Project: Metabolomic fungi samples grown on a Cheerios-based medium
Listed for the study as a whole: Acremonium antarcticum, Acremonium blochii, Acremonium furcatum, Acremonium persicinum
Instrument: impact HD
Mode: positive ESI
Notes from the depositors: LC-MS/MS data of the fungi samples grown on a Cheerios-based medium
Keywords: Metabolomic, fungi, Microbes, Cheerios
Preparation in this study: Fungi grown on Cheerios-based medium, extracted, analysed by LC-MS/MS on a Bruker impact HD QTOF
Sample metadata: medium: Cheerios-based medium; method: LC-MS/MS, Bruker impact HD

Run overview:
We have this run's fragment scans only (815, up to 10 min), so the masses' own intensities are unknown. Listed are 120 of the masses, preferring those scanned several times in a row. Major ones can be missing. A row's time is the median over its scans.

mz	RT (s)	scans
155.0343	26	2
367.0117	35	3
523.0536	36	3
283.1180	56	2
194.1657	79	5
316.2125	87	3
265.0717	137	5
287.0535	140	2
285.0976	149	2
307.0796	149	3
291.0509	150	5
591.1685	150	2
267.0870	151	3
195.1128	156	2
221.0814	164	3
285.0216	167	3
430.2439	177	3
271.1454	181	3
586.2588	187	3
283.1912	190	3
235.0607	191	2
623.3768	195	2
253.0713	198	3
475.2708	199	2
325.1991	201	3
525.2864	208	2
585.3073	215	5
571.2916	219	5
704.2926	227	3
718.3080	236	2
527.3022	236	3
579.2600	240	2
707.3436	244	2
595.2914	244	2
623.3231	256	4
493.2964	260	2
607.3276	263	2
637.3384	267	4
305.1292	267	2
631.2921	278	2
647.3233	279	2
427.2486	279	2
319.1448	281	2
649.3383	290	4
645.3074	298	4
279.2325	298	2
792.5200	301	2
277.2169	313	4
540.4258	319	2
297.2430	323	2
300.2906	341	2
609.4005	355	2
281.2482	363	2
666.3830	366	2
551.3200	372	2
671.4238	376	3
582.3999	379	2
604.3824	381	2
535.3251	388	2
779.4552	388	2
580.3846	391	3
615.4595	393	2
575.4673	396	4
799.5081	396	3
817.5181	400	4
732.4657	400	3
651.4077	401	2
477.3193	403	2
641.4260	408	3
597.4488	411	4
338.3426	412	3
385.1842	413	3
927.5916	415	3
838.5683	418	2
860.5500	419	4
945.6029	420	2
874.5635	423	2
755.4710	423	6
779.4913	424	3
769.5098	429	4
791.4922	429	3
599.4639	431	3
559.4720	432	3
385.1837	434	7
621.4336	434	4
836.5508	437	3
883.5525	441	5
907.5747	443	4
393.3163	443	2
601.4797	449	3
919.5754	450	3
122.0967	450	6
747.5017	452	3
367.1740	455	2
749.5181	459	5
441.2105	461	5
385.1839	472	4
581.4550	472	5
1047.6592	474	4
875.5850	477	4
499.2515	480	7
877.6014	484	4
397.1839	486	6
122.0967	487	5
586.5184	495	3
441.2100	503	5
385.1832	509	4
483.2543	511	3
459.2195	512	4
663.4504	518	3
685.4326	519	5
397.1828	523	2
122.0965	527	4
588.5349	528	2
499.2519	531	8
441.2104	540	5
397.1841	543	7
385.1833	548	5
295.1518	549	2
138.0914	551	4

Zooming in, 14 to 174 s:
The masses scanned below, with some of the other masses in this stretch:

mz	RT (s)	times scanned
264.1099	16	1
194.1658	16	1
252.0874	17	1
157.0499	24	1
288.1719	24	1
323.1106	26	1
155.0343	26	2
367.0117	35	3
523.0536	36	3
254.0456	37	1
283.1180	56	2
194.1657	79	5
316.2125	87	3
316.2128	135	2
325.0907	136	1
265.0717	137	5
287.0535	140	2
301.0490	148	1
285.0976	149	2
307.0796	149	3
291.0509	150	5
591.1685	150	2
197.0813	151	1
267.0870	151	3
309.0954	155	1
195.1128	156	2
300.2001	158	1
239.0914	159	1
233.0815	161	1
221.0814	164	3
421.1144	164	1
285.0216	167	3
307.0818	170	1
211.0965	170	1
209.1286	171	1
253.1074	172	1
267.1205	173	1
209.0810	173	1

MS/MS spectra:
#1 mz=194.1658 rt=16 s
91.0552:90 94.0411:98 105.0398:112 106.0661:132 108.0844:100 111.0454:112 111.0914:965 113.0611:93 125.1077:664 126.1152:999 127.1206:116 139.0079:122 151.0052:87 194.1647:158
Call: Ion formula probably C11H20N3+. The call may need more than this one scan.
Annotated peaks: m/z 91.0552 C7H7+; m/z 94.0411 C4H4N3+; m/z 106.0661 C7H8N+ loss of C4H12N2; m/z 111.0914 C6H11N2+ loss of C5H9N; m/z 125.1077 C7H13N2+ loss of C4H7N; m/z 194.1647 C11H20N3+ (precursor)

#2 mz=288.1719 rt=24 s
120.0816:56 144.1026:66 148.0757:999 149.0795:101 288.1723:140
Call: Small ions: 148.0757 C9H10NO+, 144.1026 C7H14NO2+, 120.0816 C8H10N+. Tentative formulas, best first: C14H27NO3P+ 0.52; C16H22N3O2+ 0.15. Top candidate: [M+H]+ of C14H26NO3P.

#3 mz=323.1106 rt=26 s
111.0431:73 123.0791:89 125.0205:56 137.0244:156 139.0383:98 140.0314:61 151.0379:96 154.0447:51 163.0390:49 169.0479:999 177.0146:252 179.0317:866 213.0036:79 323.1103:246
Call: Unknown.

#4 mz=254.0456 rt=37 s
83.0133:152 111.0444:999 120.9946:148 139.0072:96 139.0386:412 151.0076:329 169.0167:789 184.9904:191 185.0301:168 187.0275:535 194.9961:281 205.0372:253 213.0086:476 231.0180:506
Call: Small ions: 83.0133 C4H3O2+. Tentative formulas, best first: C14H8NO4+ 0.54. Top candidate: [M+H]+ of C14H7NO4.

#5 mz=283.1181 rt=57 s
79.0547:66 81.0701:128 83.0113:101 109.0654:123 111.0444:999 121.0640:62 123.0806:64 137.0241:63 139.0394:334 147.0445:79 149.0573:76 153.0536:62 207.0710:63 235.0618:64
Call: The ion is C14H19O6+.
Annotated peaks: m/z 79.0547 C6H7+; m/z 81.0701 C6H9+; m/z 109.0654 C7H9O+; m/z 111.0444 C6H7O2+; m/z 123.0806 C8H11O+; m/z 137.0241 C7H5O3+; m/z 139.0394 C7H7O3+; m/z 147.0445 C9H7O2+

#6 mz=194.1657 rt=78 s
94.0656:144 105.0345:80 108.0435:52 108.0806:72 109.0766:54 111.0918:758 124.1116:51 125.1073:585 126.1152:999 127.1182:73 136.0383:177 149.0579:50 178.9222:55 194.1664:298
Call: The ion is C11H20N3+.
Annotated peaks: m/z 94.0656 C6H8N+; m/z 108.0806 C7H10N+ loss of C4H10N2; m/z 109.0766 C6H9N2+ loss of C5H11N; m/z 111.0918 C6H11N2+ loss of C5H9N; m/z 124.1116 C8H14N+ loss of C3H6N2; m/z 125.1073 C7H13N2+ loss of C4H7N; m/z 194.1664 C11H20N3+ (precursor)

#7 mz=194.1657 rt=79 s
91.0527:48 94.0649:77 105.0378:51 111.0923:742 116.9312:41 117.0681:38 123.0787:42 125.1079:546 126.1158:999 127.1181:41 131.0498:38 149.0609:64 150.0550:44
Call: The ion is C11H20N3+.
Annotated peaks: m/z 94.0649 C6H8N+; m/z 111.0923 C6H11N2+ loss of C5H9N; m/z 125.1079 C7H13N2+ loss of C4H7N

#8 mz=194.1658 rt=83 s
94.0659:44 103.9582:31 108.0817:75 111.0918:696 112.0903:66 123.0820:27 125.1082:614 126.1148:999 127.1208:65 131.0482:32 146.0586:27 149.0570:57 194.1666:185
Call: The ion is C11H20N3+.
Annotated peaks: m/z 94.0659 C6H8N+; m/z 108.0817 C7H10N+ loss of C4H10N2; m/z 111.0918 C6H11N2+ loss of C5H9N; m/z 125.1082 C7H13N2+ loss of C4H7N; m/z 194.1666 C11H20N3+ (precursor)

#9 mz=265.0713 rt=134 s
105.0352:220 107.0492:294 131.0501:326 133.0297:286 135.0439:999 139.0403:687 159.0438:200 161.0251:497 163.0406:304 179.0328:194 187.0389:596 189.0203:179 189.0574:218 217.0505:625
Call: Ion formula probably C13H13O6+. Possibly formed in the source.
Annotated peaks: m/z 107.0492 C7H7O+; m/z 131.0501 C9H7O+; m/z 133.0297 C8H5O2+; m/z 135.0439 C8H7O2+; m/z 139.0403 C7H7O3+; m/z 159.0438 C10H7O2+; m/z 187.0389 C11H7O3+ loss of C2H6O3; m/z 217.0505 C12H9O4+ loss of CH4O2

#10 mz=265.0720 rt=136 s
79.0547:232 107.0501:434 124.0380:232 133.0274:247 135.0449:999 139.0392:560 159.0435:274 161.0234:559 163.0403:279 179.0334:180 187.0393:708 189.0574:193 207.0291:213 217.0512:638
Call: C13H13O6+; most likely C13H12O6 as [M+H]+. No structure assigned.
Annotated peaks: m/z 79.0547 C6H7+; m/z 107.0501 C7H7O+; m/z 135.0449 C8H7O2+; m/z 139.0392 C7H7O3+; m/z 161.0234 C9H5O3+; m/z 163.0403 C9H7O3+; m/z 187.0393 C11H7O3+ loss of C2H6O3; m/z 207.0291 C10H7O5+ loss of C3H6O

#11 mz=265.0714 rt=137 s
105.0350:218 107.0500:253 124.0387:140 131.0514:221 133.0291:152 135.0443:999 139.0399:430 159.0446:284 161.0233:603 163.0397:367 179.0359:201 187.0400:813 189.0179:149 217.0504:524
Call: C13H13O6+; most likely C13H12O6 as [M+H]+. No structure assigned.
Annotated peaks: m/z 107.0500 C7H7O+; m/z 133.0291 C8H5O2+; m/z 135.0443 C8H7O2+; m/z 139.0399 C7H7O3+; m/z 159.0446 C10H7O2+; m/z 161.0233 C9H5O3+; m/z 163.0397 C9H7O3+; m/z 187.0400 C11H7O3+ loss of C2H6O3; m/z 217.0504 C12H9O4+ loss of CH4O2

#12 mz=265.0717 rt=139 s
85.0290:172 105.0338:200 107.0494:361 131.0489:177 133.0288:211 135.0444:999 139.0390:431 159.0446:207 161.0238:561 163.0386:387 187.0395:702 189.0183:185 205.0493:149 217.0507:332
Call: C13H13O6+; most likely C13H12O6 as [M+H]+. No structure assigned.
Annotated peaks: m/z 85.0290 C4H5O2+; m/z 105.0338 C7H5O+; m/z 107.0494 C7H7O+; m/z 131.0489 C9H7O+; m/z 133.0288 C8H5O2+; m/z 135.0444 C8H7O2+; m/z 139.0390 C7H7O3+; m/z 159.0446 C10H7O2+; m/z 161.0238 C9H5O3+; m/z 163.0386 C9H7O3+; m/z 187.0395 C11H7O3+ loss of C2H6O3; m/z 205.0493 C11H9O4+ loss of C2H4O2; m/z 217.0507 C12H9O4+ loss of CH4O2

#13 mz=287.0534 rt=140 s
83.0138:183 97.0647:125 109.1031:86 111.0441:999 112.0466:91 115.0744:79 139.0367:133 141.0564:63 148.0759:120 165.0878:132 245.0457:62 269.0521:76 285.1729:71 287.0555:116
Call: Comes out with scan 10, and the two masses fit one molecule, C13H12O6, as [M+H]+ there and [M+Na]+ here. So this ion is probably C13H12NaO6+.
Annotated peaks: m/z 83.0138 C4H3O2+; m/z 97.0647 C6H9O+; m/z 111.0441 C6H7O2+; m/z 139.0367 C5H8NaO3+; m/z 245.0457 C13H9O5+; m/z 287.0555 C13H12NaO6+ (precursor)

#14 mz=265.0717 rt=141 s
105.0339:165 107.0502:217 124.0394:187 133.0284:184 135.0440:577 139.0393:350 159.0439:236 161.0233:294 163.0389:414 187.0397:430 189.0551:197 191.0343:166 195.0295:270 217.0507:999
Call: C13H13O6+; most likely C13H12O6 as [M+H]+. No structure assigned.
Annotated peaks: m/z 105.0339 C7H5O+; m/z 107.0502 C7H7O+; m/z 133.0284 C8H5O2+; m/z 135.0440 C8H7O2+; m/z 139.0393 C7H7O3+; m/z 159.0439 C10H7O2+; m/z 161.0233 C9H5O3+; m/z 163.0389 C9H7O3+; m/z 187.0397 C11H7O3+ loss of C2H6O3; m/z 189.0551 C11H9O3+ loss of C2H4O3; m/z 191.0343 C10H7O4+ loss of C3H6O2; m/z 195.0295 C9H7O5+ loss of C4H6O; m/z 217.0507 C12H9O4+ loss of CH4O2

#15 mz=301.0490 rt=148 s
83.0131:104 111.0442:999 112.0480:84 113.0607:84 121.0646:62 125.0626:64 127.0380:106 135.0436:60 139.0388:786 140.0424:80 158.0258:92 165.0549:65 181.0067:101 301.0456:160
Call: Small ions: 111.0442 C6H7O2+, 83.0131 C4H3O2+.

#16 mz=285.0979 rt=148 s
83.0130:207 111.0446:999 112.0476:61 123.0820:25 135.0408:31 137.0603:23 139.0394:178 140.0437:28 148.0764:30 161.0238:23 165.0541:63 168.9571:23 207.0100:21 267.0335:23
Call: C13H17O7+; most likely C13H16O7 as [M+H]+. No structure assigned.
Annotated peaks: m/z 83.0130 C4H3O2+; m/z 111.0446 C6H7O2+; m/z 139.0394 C7H7O3+

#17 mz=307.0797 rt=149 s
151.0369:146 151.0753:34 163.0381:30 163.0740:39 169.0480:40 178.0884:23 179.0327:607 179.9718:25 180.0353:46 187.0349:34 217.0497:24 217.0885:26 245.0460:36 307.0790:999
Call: Comes out with scan 16, and together they fit one molecule, C13H16O7, as [M+H]+ there and [M+Na]+ here. The ion is then C13H16NaO7+.
Annotated peaks: m/z 151.0369 C6H8NaO3+; m/z 151.0753 C9H11O2+; m/z 163.0740 C8H12NaO2+; m/z 169.0480 C6H10NaO4+; m/z 179.0327 C7H8NaO4+; m/z 217.0497 C12H9O4+; m/z 307.0790 C13H16NaO7+ (precursor)

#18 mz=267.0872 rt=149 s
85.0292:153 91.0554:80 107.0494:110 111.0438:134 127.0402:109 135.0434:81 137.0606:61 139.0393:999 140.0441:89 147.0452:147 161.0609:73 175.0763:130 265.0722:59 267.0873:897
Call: C13H15O6+; most likely C13H14O6 as [M+H]+. No structure assigned.
Annotated peaks: m/z 85.0292 C4H5O2+; m/z 91.0554 C7H7+; m/z 107.0494 C7H7O+; m/z 111.0438 C6H7O2+; m/z 127.0402 C6H7O3+; m/z 137.0606 C8H9O2+; m/z 139.0393 C7H7O3+; m/z 147.0452 C9H7O2+; m/z 161.0609 C10H9O2+; m/z 175.0763 C11H11O2+ loss of C2H4O4; m/z 267.0873 C13H15O6+ (precursor)

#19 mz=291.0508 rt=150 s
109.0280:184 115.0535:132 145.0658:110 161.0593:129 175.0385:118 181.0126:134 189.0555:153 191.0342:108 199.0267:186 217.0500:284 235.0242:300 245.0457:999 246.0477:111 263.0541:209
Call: C14H11O7+; most likely C14H10O7 as [M+H]+. No structure assigned.
Annotated peaks: m/z 109.0280 C6H5O2+; m/z 145.0658 C10H9O+; m/z 161.0593 C10H9O2+; m/z 175.0385 C10H7O3+; m/z 189.0555 C11H9O3+; m/z 191.0342 C10H7O4+; m/z 217.0500 C12H9O4+ loss of C2H2O3; m/z 235.0242 C11H7O6+ loss of C3H4O; m/z 245.0457 C13H9O5+ loss of CH2O2

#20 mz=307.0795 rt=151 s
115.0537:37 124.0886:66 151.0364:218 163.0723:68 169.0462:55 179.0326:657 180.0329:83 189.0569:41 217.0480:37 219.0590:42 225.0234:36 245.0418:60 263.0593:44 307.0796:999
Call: Elutes with scan 16, and together they fit one molecule, C13H16O7, as [M+H]+ there and [M+Na]+ here. So this ion is probably C13H16NaO7+.
Annotated peaks: m/z 115.0537 C9H7+; m/z 151.0364 C6H8NaO3+; m/z 179.0326 C7H8NaO4+; m/z 217.0480 C10H10NaO4+ loss of C3H6O3; m/z 245.0418 C11H10NaO5+ loss of C2H6O2; m/z 307.0796 C13H16NaO7+ (precursor)

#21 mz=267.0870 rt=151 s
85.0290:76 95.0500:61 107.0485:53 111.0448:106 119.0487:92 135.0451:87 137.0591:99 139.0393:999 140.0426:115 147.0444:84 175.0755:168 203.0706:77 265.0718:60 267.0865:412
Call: C13H15O6+; most likely C13H14O6 as [M+H]+. No structure assigned.
Annotated peaks: m/z 85.0290 C4H5O2+; m/z 95.0500 C6H7O+; m/z 107.0485 C7H7O+; m/z 111.0448 C6H7O2+; m/z 119.0487 C8H7O+; m/z 135.0451 C8H7O2+; m/z 139.0393 C7H7O3+; m/z 147.0444 C9H7O2+; m/z 175.0755 C11H11O2+ loss of C2H4O4; m/z 203.0706 C12H11O3+ loss of CH2O2 + H2O; m/z 267.0865 C13H15O6+ (precursor)

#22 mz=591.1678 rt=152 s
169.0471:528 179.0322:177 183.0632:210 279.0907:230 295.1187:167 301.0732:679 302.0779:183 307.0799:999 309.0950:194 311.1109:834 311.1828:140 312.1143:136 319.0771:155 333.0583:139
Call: Elutes with scan 16, and the two masses fit one molecule, C13H16O7, as [M+H]+ there and [2M+Na]+ here. The ion is then C26H32NaO14+.
Annotated peaks: m/z 169.0471 C6H10NaO4+; m/z 179.0322 C7H8NaO4+; m/z 183.0632 C7H12NaO4+; m/z 295.1187 C15H19O6+; m/z 307.0799 C13H16NaO7+; m/z 309.0950 C13H18NaO7+; m/z 311.1109 C13H20NaO7+; m/z 333.0583 C14H14NaO8+

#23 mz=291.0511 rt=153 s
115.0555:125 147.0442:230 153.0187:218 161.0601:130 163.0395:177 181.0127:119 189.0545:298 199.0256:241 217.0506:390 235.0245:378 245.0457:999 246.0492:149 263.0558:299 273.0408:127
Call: C14H11O7+; most likely C14H10O7 as [M+H]+. No structure assigned.
Annotated peaks: m/z 115.0555 C9H7+; m/z 147.0442 C9H7O2+; m/z 153.0187 C7H5O4+; m/z 161.0601 C10H9O2+; m/z 163.0395 C9H7O3+; m/z 181.0127 C8H5O5+; m/z 189.0545 C11H9O3+; m/z 217.0506 C12H9O4+ loss of C2H2O3; m/z 235.0245 C11H7O6+ loss of C3H4O; m/z 245.0457 C13H9O5+ loss of CH2O2; m/z 263.0558 C13H11O6+ loss of CO; m/z 273.0408 C14H9O6+ loss of H2O

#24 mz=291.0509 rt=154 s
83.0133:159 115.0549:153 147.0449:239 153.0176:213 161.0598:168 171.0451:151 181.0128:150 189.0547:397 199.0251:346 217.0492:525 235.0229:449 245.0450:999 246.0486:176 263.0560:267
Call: C14H11O7+; most likely C14H10O7 as [M+H]+. No structure assigned.
Annotated peaks: m/z 83.0133 C4H3O2+; m/z 115.0549 C9H7+; m/z 147.0449 C9H7O2+; m/z 161.0598 C10H9O2+; m/z 171.0451 C11H7O2+; m/z 181.0128 C8H5O5+; m/z 189.0547 C11H9O3+; m/z 199.0251 C8H7O6+ loss of C6H4O; m/z 217.0492 C12H9O4+ loss of C2H2O3; m/z 245.0450 C13H9O5+ loss of CH2O2; m/z 263.0560 C13H11O6+ loss of CO

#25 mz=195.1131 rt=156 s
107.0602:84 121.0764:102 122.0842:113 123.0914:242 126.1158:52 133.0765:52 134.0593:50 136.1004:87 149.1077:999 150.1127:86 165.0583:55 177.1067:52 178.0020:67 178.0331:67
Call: C10H15N2O2+; most likely C10H14N2O2 as [M+H]+. No structure assigned. Likely class: Diazines.
Annotated peaks: m/z 107.0602 C6H7N2+ loss of C4H8O2; m/z 121.0764 C7H9N2+ loss of C3H6O2; m/z 122.0842 C7H10N2+•; m/z 123.0914 C7H11N2+ loss of C3H4O2; m/z 133.0765 C8H9N2+ loss of C2H6O2; m/z 149.1077 C9H13N2+ loss of CH2O2
Chance of each structure for C10H14N2O2 [M+H]+: 4-(5,6-dimethylpyrazin-2-yl)butanoic acid, Cc1ncc(CCCC(=O)O)nc1C 0.10; Cc1cnc(C)c(CCCC(=O)O)n1 (in silico) 0.07; Cc1cnc(CCCC(=O)O)c(C)n1 (in silico) 0.04; other 0.79

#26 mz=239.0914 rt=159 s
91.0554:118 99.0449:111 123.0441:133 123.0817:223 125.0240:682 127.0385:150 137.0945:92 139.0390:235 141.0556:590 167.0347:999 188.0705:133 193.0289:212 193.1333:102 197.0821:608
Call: C12H15O5+; most likely C12H14O5 as [M+H]+. No structure assigned.
Annotated peaks: m/z 91.0554 C7H7+; m/z 99.0449 C5H7O2+; m/z 123.0817 C8H11O+; m/z 125.0240 C6H5O3+; m/z 127.0385 C6H7O3+; m/z 139.0390 C7H7O3+; m/z 141.0556 C7H9O3+ loss of C5H6O2; m/z 167.0347 C8H7O4+ loss of C4H8O; m/z 197.0821 C10H13O4+ loss of C2H2O
Chance of each structure for C12H14O5 [M+H]+: CC(=O)C(C)C(=O)Cc1cc(O)c(C)c(=O)o1 (in silico) 0.17; other 0.83

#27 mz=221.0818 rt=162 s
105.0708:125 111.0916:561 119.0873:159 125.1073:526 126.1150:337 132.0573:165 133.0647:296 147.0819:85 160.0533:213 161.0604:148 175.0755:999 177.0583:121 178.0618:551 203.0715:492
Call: C12H13O4+; most likely C12H12O4 as [M+H]+. No structure assigned. Likely class: Benzopyrans. A better scan would help confirm this.
Annotated peaks: m/z 105.0708 C8H9+; m/z 132.0573 C9H8O+•; m/z 133.0647 C9H9O+ loss of C3H4O3; m/z 147.0819 C10H11O+ loss of C2H2O3; m/z 160.0533 C10H8O2+•; m/z 161.0604 C10H9O2+ loss of C2H4O2; m/z 175.0755 C11H11O2+ loss of CH2O2; m/z 203.0715 C12H11O3+ loss of H2O
Chance of each structure for C12H12O4 [M+H]+: Eugenitin, COc1cc2oc(C)cc(=O)c2c(O)c1C 0.20; Isoeugenitin, COc1cc(O)c2c(=O)cc(C)oc2c1C 0.04; 7-hydroxy-5-methoxy-2,3-dimethylchromone, COc1cc(O)cc2oc(C)c(C)c(=O)c12 0.03; other 0.73

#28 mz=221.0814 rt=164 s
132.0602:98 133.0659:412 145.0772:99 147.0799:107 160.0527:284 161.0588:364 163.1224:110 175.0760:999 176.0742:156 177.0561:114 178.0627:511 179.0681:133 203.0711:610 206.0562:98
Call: Likely Eugenitin, COc1cc2oc(C)cc(=O)c2c(O)c1C or a close isomer (C12H12O4, [M+H]+). Likely class: Benzopyrans. A better scan would help confirm this.
Annotated peaks: m/z 133.0659 C9H9O+ loss of C3H4O3; m/z 147.0799 C10H11O+ loss of C2H2O3; m/z 160.0527 C10H8O2+•; m/z 175.0760 C11H11O2+ loss of CH2O2; m/z 177.0561 C10H9O3+ loss of C2H4O; m/z 178.0627 C10H10O3+•; m/z 203.0711 C12H11O3+ loss of H2O
Chance of each structure for C12H12O4 [M+H]+: Eugenitin, COc1cc2oc(C)cc(=O)c2c(O)c1C 0.33; 2,6-dimethyl-5-methoxyl-7-hydroxylchromone, COc1c(C)c(O)cc2oc(C)cc(=O)c12 0.05; Isoeugenitin, COc1cc(O)c2c(=O)cc(C)oc2c1C 0.04; other 0.58

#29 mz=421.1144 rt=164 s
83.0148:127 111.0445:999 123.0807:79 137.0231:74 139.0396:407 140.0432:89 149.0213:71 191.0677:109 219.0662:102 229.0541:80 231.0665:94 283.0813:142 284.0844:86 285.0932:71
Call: Small ions: 139.0396 C7H7O3+, 123.0807 C8H11O+, 111.0445 C6H7O2+.

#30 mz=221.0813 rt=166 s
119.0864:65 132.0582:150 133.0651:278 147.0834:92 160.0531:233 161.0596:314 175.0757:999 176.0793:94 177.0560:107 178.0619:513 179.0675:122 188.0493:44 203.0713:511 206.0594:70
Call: C12H13O4+; most likely C12H12O4 as [M+H]+. No structure assigned.
Annotated peaks: m/z 119.0864 C9H11+; m/z 132.0582 C9H8O+•; m/z 133.0651 C9H9O+ loss of C3H4O3; m/z 160.0531 C10H8O2+•; m/z 161.0596 C10H9O2+ loss of C2H4O2; m/z 175.0757 C11H11O2+ loss of CH2O2; m/z 177.0560 C10H9O3+ loss of C2H4O; m/z 203.0713 C12H11O3+ loss of H2O

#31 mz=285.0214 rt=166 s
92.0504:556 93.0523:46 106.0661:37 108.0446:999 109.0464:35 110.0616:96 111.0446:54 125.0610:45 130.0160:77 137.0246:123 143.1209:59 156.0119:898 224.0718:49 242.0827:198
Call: [M+H]+ of C10H9ClN4O2S, probably Sulfachloropyridazine, Nc1ccc(S(=O)(=O)Nc2ccc(Cl)nn2)cc1. Likely class: Benzene and substituted derivatives.
Annotated peaks: m/z 92.0504 C6H6N+ (*c1ccc(N)cc1); m/z 108.0446 C6H6NO+; m/z 111.0446 C6H7O2+; m/z 125.0610 C7H9O2+; m/z 156.0119 C6H6NO2S+ (*S(=O)(=O)c1ccc(N)cc1)
Chance of each structure for C10H9ClN4O2S [M+H]+: Sulfachloropyridazine, Nc1ccc(S(=O)(=O)Nc2ccc(Cl)nn2)cc1 0.86; Sulfaclozine, Nc1ccc(S(=O)(=O)Nc2cncc(Cl)n2)cc1 0.04; other 0.10

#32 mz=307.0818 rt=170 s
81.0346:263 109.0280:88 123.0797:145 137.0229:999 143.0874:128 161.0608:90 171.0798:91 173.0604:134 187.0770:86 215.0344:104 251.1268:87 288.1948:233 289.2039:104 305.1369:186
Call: The ion is C15H15O7+.
Annotated peaks: m/z 81.0346 C5H5O+; m/z 109.0280 C6H5O2+; m/z 137.0229 C7H5O3+; m/z 161.0608 C10H9O2+; m/z 173.0604 C11H9O2+; m/z 215.0344 C12H7O4+ loss of C3H8O3

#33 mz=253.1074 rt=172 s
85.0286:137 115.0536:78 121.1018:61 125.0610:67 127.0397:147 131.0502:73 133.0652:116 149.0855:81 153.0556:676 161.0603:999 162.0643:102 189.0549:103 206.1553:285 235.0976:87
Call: C13H17O5+; most likely C13H16O5 as [M+H]+. No structure assigned.
Annotated peaks: m/z 85.0286 C4H5O2+; m/z 115.0536 C9H7+; m/z 121.1018 C9H13+; m/z 125.0610 C7H9O2+; m/z 127.0397 C6H7O3+; m/z 131.0502 C9H7O+; m/z 133.0652 C9H9O+; m/z 153.0556 C8H9O3+; m/z 161.0603 C10H9O2+ loss of C3H8O3; m/z 189.0549 C11H9O3+; m/z 235.0976 C13H15O4+ loss of H2O
Chance of each structure for C13H16O5 [M+H]+: COC(=O)C1=COC(OC)C2C(C(C)=O)=CCC12 0.06; COC(=O)C1=COC(OC(C)=O)C2C(C)=CCC12 0.03; COC(=O)C=CC(C)=COC1OC(=O)C(C)=C1C 0.03; other 0.88

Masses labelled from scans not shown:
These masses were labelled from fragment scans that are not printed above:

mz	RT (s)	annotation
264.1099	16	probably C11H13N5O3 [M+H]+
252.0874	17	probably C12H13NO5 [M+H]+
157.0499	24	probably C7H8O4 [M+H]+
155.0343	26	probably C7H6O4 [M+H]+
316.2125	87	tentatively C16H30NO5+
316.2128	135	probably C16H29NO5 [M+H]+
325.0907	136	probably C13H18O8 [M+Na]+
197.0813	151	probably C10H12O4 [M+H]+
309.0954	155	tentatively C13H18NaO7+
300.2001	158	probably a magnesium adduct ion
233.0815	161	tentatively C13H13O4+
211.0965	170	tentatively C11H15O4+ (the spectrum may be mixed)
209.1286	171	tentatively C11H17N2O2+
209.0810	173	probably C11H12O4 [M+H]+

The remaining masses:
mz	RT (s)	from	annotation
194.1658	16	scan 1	tentatively C11H20N3+
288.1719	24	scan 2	not assigned
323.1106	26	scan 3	not assigned
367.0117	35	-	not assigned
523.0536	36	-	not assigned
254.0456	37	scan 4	not assigned
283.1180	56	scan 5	C14H19O6+
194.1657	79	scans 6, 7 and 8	C11H20N3+
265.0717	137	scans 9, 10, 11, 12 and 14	probably C13H12O6 [M+H]+
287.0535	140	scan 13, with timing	probably [M+Na]+ of the molecule that gives 265.0717 (C13H12O6)
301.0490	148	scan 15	not assigned
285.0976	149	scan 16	probably C13H16O7 [M+H]+
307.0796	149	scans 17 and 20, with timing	probably [M+Na]+ of the molecule that gives 285.0976 (C13H16O7)
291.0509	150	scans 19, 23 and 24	probably C14H10O7 [M+H]+
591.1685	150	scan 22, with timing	probably [2M+Na]+ of the molecule that gives 285.0976 (C13H16O7)
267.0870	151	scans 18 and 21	probably C13H14O6 [M+H]+
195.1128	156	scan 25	probably C10H14N2O2 [M+H]+
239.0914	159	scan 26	probably C12H14O5 [M+H]+
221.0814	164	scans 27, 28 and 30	likely Eugenitin or an isomer, C12H12O4 [M+H]+
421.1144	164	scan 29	not assigned
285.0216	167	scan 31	likely Sulfachloropyridazine, C10H9ClN4O2S [M+H]+, often an added standard
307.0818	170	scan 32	C15H15O7+
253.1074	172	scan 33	probably C13H16O5 [M+H]+
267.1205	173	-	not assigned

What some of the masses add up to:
- At 137 s, 2 masses probably come from one molecule, C13H12O6: 265.0717 [M+H]+ and 287.0535 [M+Na]+.
- At 149 s, 3 masses probably come from one molecule, C13H16O7: 285.0976 [M+H]+, 307.0796 [M+Na]+ and 591.1685 [2M+Na]+.